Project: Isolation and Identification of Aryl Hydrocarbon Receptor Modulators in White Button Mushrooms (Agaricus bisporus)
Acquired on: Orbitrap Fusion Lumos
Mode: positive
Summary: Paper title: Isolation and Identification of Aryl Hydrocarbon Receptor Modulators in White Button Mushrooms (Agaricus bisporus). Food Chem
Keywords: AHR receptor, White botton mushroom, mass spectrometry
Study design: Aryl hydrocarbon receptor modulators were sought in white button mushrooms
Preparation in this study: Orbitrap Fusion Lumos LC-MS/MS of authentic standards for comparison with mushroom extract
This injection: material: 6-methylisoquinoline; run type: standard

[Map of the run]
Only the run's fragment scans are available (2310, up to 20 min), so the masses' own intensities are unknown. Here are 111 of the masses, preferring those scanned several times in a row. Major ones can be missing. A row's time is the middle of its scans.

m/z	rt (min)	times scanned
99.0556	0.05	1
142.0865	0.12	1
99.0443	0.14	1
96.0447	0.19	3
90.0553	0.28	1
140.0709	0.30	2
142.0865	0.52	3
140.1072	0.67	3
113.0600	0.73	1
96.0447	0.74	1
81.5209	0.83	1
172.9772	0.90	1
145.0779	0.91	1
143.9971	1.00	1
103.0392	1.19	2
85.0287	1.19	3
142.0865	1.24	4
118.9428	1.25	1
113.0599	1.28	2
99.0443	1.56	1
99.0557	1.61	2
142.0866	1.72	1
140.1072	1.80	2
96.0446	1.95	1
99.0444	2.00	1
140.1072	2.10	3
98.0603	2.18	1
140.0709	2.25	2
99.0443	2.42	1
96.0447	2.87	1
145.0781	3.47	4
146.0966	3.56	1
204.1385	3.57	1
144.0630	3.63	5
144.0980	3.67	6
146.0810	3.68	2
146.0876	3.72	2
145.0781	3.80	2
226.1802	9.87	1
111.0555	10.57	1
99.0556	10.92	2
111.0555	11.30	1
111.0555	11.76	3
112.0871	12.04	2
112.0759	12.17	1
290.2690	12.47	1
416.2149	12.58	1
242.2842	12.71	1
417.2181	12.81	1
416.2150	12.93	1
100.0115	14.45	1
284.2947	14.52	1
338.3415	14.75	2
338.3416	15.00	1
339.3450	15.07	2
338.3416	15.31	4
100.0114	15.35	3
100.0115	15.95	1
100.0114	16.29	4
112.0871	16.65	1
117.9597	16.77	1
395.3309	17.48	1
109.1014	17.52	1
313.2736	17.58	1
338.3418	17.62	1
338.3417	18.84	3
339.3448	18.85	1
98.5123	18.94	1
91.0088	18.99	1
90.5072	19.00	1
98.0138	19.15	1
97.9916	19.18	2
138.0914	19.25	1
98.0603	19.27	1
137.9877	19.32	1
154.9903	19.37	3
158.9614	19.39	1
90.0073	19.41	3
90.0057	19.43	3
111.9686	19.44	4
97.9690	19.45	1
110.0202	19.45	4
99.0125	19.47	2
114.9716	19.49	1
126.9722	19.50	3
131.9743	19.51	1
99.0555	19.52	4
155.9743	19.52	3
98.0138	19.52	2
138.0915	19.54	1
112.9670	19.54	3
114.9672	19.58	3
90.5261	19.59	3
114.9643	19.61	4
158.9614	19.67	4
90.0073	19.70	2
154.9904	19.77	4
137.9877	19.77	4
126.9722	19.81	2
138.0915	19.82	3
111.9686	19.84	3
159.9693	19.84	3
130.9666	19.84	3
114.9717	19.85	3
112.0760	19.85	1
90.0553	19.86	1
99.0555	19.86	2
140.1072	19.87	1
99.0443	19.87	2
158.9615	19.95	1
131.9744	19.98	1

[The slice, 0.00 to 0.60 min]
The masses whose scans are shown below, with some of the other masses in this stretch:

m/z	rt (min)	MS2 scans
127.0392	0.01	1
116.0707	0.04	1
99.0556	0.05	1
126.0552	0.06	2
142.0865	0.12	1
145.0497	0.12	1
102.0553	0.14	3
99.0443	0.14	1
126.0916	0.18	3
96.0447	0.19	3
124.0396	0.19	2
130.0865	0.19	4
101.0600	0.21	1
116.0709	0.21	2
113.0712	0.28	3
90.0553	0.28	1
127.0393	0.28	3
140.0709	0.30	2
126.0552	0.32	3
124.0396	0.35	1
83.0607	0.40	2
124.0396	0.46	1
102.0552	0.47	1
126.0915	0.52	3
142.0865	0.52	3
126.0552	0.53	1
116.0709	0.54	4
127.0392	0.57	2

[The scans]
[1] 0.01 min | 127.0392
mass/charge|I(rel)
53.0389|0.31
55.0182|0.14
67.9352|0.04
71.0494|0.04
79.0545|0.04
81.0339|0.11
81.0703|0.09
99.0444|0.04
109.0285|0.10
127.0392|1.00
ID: Assigned product ions: 109.0285 C6H5O2+, 99.0444 C5H7O2+, 81.0339 C5H5O+, 71.0494 C4H7O+, 55.0182 C3H3O+, 53.0389 C4H5+. Composition C6H7O3+; not identified further. (p = 1.00) Class: Pyrans.

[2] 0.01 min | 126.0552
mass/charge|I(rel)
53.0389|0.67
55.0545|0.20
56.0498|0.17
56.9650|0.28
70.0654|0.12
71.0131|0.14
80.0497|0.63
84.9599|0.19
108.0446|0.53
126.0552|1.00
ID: Assigned ions: 80.0497 C5H6N+, 53.0389 C4H5+. Ion C6H8NO2+, likely [M+H]+ of C6H7NO2; structure open. (p = 0.75).
Structure candidates for C6H7NO2 [M+H]+, most likely first: 2-methyl-4H-1,4-oxazepin-5-one, CC1=CNC(=O)C=CO1 (0.05); 5-hydroxy-2-methyl-3H-pyridin-4-one, CC1=NC=C(O)C(=O)C1 (0.04); 5-hydroxy-6-methyl-3H-pyridin-4-one, CC1=C(O)C(=O)CC=N1 (0.03); other (0.88)

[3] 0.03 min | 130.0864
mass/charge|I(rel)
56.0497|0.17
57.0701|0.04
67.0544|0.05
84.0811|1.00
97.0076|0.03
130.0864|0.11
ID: Fragments: 84.0811 C5H10N+, 67.0544 C5H7+, 56.0497 C3H6N+. Ion C6H12NO2+, likely [M+H]+ of C6H11NO2; structure open. (p = 0.96). Class: Carboxylic acids and derivatives.
Structure candidates for C6H11NO2 [M+H]+, most likely first: Pipecolic acid, O=C(O)C1CCCCN1 (0.18); cycloleucine, NC1(C(=O)O)CCCC1 (0.04); N-Methyl-L-proline, CN1CCCC1C(=O)O (0.04); other (0.74)

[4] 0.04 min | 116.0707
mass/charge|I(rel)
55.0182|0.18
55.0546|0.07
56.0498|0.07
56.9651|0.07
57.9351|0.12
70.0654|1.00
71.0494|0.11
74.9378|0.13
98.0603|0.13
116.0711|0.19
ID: Assigned ions: 98.0603 C5H8NO+, 71.0494 C4H7O+, 70.0654 C4H8N+, 55.0182 C3H3O+. Ion C5H10NO2+, likely [M+H]+ of C5H9NO2; structure open. (p = 0.89).
Structure candidates for C5H9NO2 [M+H]+, most likely first: Proline, O=C(O)C1CCCN1 (0.23); 4-iminopentanoic acid, CC(=N)CCC(=O)O (0.06); other (0.71)

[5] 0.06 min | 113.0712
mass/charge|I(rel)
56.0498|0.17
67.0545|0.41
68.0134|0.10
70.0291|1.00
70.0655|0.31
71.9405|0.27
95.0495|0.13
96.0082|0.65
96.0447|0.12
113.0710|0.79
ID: Assigned ions: 70.0655 C4H8N+, 70.0291 C3H4NO+, 56.0498 C3H6N+. Composition C5H9N2O+; not identified further. (p = 0.99).
Structure candidates for C5H8N2O [M+H]+, most likely first: 4,5-dimethyl-1,5-dihydroimidazol-2-one, CC1=NC(=O)NC1C (0.06); 1-ethenylimidazolidin-2-one, C=CN1CCNC1=O (0.06); 2-methyl-2,3-dihydro-1H-pyrimidin-4-one, CC1NC=CC(=O)N1 (0.04); other (0.84)

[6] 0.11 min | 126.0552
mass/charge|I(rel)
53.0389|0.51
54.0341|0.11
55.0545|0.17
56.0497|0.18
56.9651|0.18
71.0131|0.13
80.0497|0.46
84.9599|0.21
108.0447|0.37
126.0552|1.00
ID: Fragment formulas: 108.0447 C6H6NO+, 80.0497 C5H6N+, 71.0131 C3H3O2+, 56.0497 C3H6N+, 55.0545 C4H7+, 53.0389 C4H5+. Ion C6H8NO2+, likely [M+H]+ of C6H7NO2; structure open. (p = 0.75).
Structure candidates for C6H7NO2 [M+H]+, most likely first: 2-methyl-4H-1,4-oxazepin-5-one, CC1=CNC(=O)C=CO1 (0.05); 5-hydroxy-2-methyl-3H-pyridin-4-one, CC1=NC=C(O)C(=O)C1 (0.04); 5-hydroxy-6-methyl-3H-pyridin-4-one, CC1=C(O)C(=O)CC=N1 (0.03); other (0.88)

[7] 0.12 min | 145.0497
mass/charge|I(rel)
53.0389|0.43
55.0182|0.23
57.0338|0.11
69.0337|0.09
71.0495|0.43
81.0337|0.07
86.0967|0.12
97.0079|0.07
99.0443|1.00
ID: Fragments: 99.0443 C5H7O2+, 71.0495 C4H7O+, 53.0389 C4H5+. Formula only (level 4): C6H8O4, [M+H]+.

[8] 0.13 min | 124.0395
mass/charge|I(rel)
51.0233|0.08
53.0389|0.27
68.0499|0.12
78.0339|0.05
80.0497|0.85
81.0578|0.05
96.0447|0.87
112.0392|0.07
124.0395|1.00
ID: Neutral losses: CO (carbon monoxide) to 96.0447, CO2 (carbon dioxide) to 80.0497. nicotinic acid, C6H5NO2, [M+H]+, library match (level 2). SMILES O=C(O)c1cccnc1 The isomer Isonicotinic acid (O=C(O)c1ccncc1) fits about as well. (Pyridines and derivatives)

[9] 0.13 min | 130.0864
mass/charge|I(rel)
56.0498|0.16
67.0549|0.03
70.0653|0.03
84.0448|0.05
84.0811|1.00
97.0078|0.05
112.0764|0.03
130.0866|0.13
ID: Fragments: 84.0811 C5H10N+, 84.0448 C4H6NO+, 56.0498 C3H6N+. Composition C6H12NO2+; not identified further. (p = 1.00)

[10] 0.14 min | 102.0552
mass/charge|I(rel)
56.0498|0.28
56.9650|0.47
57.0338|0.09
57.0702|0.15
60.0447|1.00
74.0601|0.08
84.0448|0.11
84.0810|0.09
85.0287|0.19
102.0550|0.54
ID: Fragments: 85.0287 C4H5O2+, 84.0448 C4H6NO+, 60.0447 C2H6NO+, 56.0498 C3H6N+. Composition C4H8NO2+; not identified further. (p = 0.99)

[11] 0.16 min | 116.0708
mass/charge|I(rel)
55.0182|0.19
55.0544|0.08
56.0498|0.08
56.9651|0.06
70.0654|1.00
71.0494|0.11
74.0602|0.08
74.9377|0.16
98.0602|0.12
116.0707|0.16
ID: Assigned product ions: 70.0654 C4H8N+, 55.0182 C3H3O+. Level 3: related to the [M+H]+ ion of 5-aminolevulinic acid, NCC(=O)CCC(=O)O, with -O (-15.9949 Da). So [M+H]+ of C5H9NO2. The scaffold is a hypothesis.

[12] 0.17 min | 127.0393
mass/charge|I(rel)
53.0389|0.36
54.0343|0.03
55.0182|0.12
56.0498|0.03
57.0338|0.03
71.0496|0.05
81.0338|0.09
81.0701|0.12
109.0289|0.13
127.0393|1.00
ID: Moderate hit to Maltol, Cc1occc(=O)c1O; C6H6O3 as [M+H]+. The formula is firmer than the structure. Compound class: Pyrans.

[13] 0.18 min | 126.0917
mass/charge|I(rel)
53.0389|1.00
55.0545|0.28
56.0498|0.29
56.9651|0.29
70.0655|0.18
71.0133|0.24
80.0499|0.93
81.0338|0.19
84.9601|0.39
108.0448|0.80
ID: Assigned ions: 80.0499 C5H6N+, 56.0498 C3H6N+, 53.0389 C4H5+. Composition C7H12NO+; not identified further. (p = 0.95)

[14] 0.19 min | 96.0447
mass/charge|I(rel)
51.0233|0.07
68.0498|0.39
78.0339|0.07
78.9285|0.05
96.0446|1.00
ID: Assigned ions: 78.0339 C5H4N+, 68.0498 C4H6N+, 51.0233 C4H3+. Composition C5H6NO+; not identified further. May be an in-source fragment. (p = 1.00)

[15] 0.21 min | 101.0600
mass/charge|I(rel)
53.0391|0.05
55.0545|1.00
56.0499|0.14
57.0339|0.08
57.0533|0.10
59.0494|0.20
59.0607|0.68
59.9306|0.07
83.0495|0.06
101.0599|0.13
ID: Fragment formulas: 83.0495 C5H7O+, 59.0494 C3H7O+, 57.0339 C3H5O+, 55.0545 C4H7+, 53.0391 C4H5+. Ion C5H9O2+, likely [M+H]+ of C5H8O2; structure open. (p = 0.95).
Structure candidates for C5H8O2 [M+H]+, most likely first: 5-valerolactone, O=C1CCCCO1 (0.21); Gamma-Valerolactone, CC1CCC(=O)O1 (0.05); other (0.74)

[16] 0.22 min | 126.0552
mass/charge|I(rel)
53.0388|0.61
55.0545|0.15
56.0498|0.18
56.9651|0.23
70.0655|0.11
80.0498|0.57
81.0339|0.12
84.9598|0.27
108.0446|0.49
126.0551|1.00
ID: Peaks explained: 108.0446 C6H6NO+, 80.0498 C5H6N+, 56.0498 C3H6N+, 53.0388 C4H5+. Ion C6H8NO2+, likely [M+H]+ of C6H7NO2; structure open. (p = 0.75).
Structure candidates for C6H7NO2 [M+H]+, most likely first: 2-methyl-4H-1,4-oxazepin-5-one, CC1=CNC(=O)C=CO1 (0.05); 5-hydroxy-2-methyl-3H-pyridin-4-one, CC1=NC=C(O)C(=O)C1 (0.04); 5-hydroxy-6-methyl-3H-pyridin-4-one, CC1=C(O)C(=O)CC=N1 (0.03); other (0.88)

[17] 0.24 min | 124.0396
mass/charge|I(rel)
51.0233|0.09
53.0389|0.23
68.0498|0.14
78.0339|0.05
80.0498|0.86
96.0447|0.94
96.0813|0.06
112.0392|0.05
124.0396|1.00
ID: Losses: CO (carbon monoxide) to 96.0447, CO2 (carbon dioxide) to 80.0498. [M+H]+ of nicotinic acid (C6H5NO2); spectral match. O=C(O)c1cccnc1 Alternative with the same formula: Isonicotinic acid (O=C(O)c1ccncc1). (Organoheterocyclic compounds > Pyridines and derivatives)

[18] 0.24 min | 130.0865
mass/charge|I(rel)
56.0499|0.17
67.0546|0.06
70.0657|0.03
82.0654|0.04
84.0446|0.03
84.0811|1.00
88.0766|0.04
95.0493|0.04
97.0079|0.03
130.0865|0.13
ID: Assigned product ions: 88.0766 C4H10NO+, 84.0811 C5H10N+, 67.0546 C5H7+, 56.0499 C3H6N+. Ion C6H12NO2+, likely [M+H]+ of C6H11NO2; structure open. (p = 0.97). Class: Carboxylic acids and derivatives.
Structure candidates for C6H11NO2 [M+H]+, most likely first: Pipecolic acid, O=C(O)C1CCCCN1 (0.18); cycloleucine, NC1(C(=O)O)CCCC1 (0.04); N-Methyl-L-proline, CN1CCCC1C(=O)O (0.04); other (0.74)

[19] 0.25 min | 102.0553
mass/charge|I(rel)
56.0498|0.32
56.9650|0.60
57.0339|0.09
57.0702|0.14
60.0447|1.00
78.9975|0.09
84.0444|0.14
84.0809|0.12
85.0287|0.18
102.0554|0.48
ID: Peaks explained: 85.0287 C4H5O2+, 60.0447 C2H6NO+, 56.0498 C3H6N+. Composition C4H8NO2+; not identified further. (p = 0.99)

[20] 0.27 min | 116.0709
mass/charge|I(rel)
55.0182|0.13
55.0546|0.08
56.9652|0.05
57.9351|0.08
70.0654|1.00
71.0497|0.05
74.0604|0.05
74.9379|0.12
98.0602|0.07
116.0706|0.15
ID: Peaks explained: 98.0602 C5H8NO+, 74.0604 C3H8NO+, 71.0497 C4H7O+, 70.0654 C4H8N+, 55.0546 C4H7+, 55.0182 C3H3O+. Ion C5H10NO2+, likely [M+H]+ of C5H9NO2; structure open. (p = 0.90).
Structure candidates for C5H9NO2 [M+H]+, most likely first: Proline, O=C(O)C1CCCN1 (0.23); 4-iminopentanoic acid, CC(=N)CCC(=O)O (0.06); other (0.71)

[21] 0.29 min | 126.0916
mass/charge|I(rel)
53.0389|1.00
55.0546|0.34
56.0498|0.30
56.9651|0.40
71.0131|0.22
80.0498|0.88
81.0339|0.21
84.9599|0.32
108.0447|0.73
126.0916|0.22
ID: Fragments: 80.0498 C5H6N+, 56.0498 C3H6N+, 55.0546 C4H7+, 53.0389 C4H5+. Composition C7H12NO+; not identified further. (p = 0.95)

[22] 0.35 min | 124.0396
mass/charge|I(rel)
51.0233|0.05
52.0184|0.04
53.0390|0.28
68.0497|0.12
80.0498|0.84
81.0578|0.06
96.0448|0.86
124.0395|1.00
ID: Composition C6H6NO2+; not identified further. (p = 1.00) Class: Pyridines and derivatives.

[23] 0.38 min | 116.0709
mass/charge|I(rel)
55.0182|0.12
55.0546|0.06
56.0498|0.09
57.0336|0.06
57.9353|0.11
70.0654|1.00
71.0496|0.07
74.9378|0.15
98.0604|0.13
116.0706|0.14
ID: Assigned product ions: 98.0604 C5H8NO+, 71.0496 C4H7O+, 70.0654 C4H8N+, 57.0336 C3H5O+, 56.0498 C3H6N+, 55.0182 C3H3O+. Ion C5H10NO2+, likely [M+H]+ of C5H9NO2; structure open. (p = 0.89).
Structure candidates for C5H9NO2 [M+H]+, most likely first: Proline, O=C(O)C1CCCN1 (0.23); 4-iminopentanoic acid, CC(=N)CCC(=O)O (0.06); other (0.71)

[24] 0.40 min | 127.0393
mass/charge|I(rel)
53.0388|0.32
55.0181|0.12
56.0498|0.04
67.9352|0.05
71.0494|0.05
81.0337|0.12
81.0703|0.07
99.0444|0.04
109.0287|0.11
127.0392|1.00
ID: Assigned ions: 81.0337 C5H5O+, 55.0181 C3H3O+, 53.0388 C4H5+. Composition C6H7O3+; not identified further. (p = 1.00) Class: Pyrans.

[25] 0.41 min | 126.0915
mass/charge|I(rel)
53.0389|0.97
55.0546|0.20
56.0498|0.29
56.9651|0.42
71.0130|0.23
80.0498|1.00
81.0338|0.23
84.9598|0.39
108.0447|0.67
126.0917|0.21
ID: Composition C7H12NO+; not identified further. (p = 0.95)

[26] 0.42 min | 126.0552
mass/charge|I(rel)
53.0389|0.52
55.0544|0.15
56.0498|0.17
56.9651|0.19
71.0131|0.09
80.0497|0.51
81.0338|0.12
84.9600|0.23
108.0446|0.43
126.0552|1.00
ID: Fragment formulas: 108.0446 C6H6NO+, 80.0497 C5H6N+, 56.0498 C3H6N+, 53.0389 C4H5+. Ion C6H8NO2+, likely [M+H]+ of C6H7NO2; structure open. (p = 0.75).
Structure candidates for C6H7NO2 [M+H]+, most likely first: 2-methyl-4H-1,4-oxazepin-5-one, CC1=CNC(=O)C=CO1 (0.05); 5-hydroxy-2-methyl-3H-pyridin-4-one, CC1=NC=C(O)C(=O)C1 (0.04); 5-hydroxy-6-methyl-3H-pyridin-4-one, CC1=C(O)C(=O)CC=N1 (0.03); other (0.88)

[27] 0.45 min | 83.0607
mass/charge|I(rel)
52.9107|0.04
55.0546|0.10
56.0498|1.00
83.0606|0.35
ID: Ion C4H7N2+, likely [M+H]+ of C4H6N2; structure open. (p = 0.90). Class: Azoles.
Structure candidates for C4H6N2 [M+H]+, most likely first: Fomepizole, Cc1cn[nH]c1 (0.41); 1-Methylimidazole, Cn1ccnc1 (0.06); 4-methylimidazole, Cc1cnc[nH]1 (0.05); other (0.48)

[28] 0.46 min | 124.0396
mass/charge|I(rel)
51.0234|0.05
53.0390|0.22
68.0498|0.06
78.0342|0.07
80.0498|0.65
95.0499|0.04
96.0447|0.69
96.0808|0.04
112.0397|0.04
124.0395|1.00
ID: Losses: CO (carbon monoxide) to 96.0447, CO2 (carbon dioxide) to 80.0498, CH2O2 (formic acid (or H2O + CO)) to 78.0342. Putatively nicotinic acid (C6H5NO2, [M+H]+): O=C(O)c1cccnc1 Could also be Isonicotinic acid (O=C(O)c1ccncc1). Compound class: Organoheterocyclic compounds / Pyridines and derivatives.

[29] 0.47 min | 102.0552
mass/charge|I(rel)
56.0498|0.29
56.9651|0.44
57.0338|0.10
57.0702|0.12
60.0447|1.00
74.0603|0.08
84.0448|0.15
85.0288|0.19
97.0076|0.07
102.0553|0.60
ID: Fragment formulas: 60.0447 C2H6NO+, 56.0498 C3H6N+. Composition C4H8NO2+; not identified further. (p = 0.99)

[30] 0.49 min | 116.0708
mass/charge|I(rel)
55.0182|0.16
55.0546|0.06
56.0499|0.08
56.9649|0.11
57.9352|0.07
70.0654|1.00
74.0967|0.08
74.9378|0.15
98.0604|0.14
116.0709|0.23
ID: Fragment formulas: 98.0604 C5H8NO+, 70.0654 C4H8N+, 56.0499 C3H6N+, 55.0546 C4H7+, 55.0182 C3H3O+. Ion C5H10NO2+, likely [M+H]+ of C5H9NO2; structure open. (p = 0.88).
Structure candidates for C5H9NO2 [M+H]+, most likely first: Proline, O=C(O)C1CCCN1 (0.23); 4-iminopentanoic acid, CC(=N)CCC(=O)O (0.06); other (0.71)

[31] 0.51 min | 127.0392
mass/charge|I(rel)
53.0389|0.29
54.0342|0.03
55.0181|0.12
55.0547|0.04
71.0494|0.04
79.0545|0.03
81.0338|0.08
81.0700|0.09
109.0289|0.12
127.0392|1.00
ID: Peaks explained: 109.0289 C6H5O2+, 55.0181 C3H3O+, 53.0389 C4H5+. Composition C6H7O3+; not identified further. (p = 1.00) Class: Pyrans.

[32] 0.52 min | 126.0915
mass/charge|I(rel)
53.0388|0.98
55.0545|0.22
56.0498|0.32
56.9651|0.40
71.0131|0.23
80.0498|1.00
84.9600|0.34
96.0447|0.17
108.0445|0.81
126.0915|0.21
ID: Peaks explained: 80.0498 C5H6N+, 56.0498 C3H6N+, 53.0388 C4H5+. Composition C7H12NO+; not identified further. (p = 0.95)

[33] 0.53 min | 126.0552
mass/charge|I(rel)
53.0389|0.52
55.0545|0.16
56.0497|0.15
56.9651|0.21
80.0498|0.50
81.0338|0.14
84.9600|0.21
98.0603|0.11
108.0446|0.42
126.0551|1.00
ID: Fragments: 108.0446 C6H6NO+, 80.0498 C5H6N+, 53.0389 C4H5+. Ion C6H8NO2+, likely [M+H]+ of C6H7NO2; structure open. (p = 0.75).
Structure candidates for C6H7NO2 [M+H]+, most likely first: 2-methyl-4H-1,4-oxazepin-5-one, CC1=CNC(=O)C=CO1 (0.05); 5-hydroxy-2-methyl-3H-pyridin-4-one, CC1=NC=C(O)C(=O)C1 (0.04); 5-hydroxy-6-methyl-3H-pyridin-4-one, CC1=C(O)C(=O)CC=N1 (0.03); other (0.88)

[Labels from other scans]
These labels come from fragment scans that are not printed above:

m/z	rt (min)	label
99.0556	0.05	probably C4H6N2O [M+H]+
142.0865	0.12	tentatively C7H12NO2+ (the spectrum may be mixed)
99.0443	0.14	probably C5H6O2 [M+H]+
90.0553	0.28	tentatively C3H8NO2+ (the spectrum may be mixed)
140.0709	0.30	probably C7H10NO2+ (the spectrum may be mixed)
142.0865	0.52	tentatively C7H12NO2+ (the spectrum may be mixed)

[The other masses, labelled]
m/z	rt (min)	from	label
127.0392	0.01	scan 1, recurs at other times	C6H7O3+ (perhaps background, or a peak's tail)
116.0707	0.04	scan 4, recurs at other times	probably C5H9NO2 [M+H]+ (perhaps background, or a peak's tail)
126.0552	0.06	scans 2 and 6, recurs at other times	probably C6H7NO2 [M+H]+ (perhaps background, or a peak's tail)
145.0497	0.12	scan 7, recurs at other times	probably C6H8O4 [M+H]+ (perhaps background, or a peak's tail)
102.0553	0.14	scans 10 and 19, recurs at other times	C4H8NO2+ (perhaps background, or a peak's tail)
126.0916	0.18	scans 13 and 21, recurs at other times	C7H12NO+ (perhaps background, or a peak's tail)
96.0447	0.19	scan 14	C5H6NO+
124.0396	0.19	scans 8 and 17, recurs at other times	putatively nicotinic acid or an isomer, C6H5NO2 [M+H]+ (perhaps background, or a peak's tail)
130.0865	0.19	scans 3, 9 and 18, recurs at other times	probably C6H11NO2 [M+H]+ (perhaps background, or a peak's tail)
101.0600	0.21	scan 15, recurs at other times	probably C5H8O2 [M+H]+ (perhaps background, or a peak's tail)
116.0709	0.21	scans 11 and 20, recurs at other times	probably C5H9NO2 [M+H]+ (perhaps background, or a peak's tail)
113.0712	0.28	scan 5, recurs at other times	C5H9N2O+ (perhaps background, or a peak's tail)
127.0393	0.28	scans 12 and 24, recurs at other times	tentatively Maltol or an isomer, C6H6O3 [M+H]+ (perhaps background, or a peak's tail)
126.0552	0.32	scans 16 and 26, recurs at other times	probably C6H7NO2 [M+H]+ (perhaps background, or a peak's tail)
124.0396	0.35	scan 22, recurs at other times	C6H6NO2+ (perhaps background, or a peak's tail)
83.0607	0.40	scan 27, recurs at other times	probably C4H6N2 [M+H]+ (perhaps background, or a peak's tail)
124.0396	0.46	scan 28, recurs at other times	putatively nicotinic acid or an isomer, C6H5NO2 [M+H]+ (perhaps background, or a peak's tail)
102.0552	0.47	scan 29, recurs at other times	C4H8NO2+ (perhaps background, or a peak's tail)
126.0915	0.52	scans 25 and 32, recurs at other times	C7H12NO+ (perhaps background, or a peak's tail)
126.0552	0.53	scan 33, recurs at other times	probably C6H7NO2 [M+H]+ (perhaps background, or a peak's tail)
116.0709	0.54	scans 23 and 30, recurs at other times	probably C5H9NO2 [M+H]+ (perhaps background, or a peak's tail)
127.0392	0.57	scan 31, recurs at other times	C6H7O3+ (perhaps background, or a peak's tail)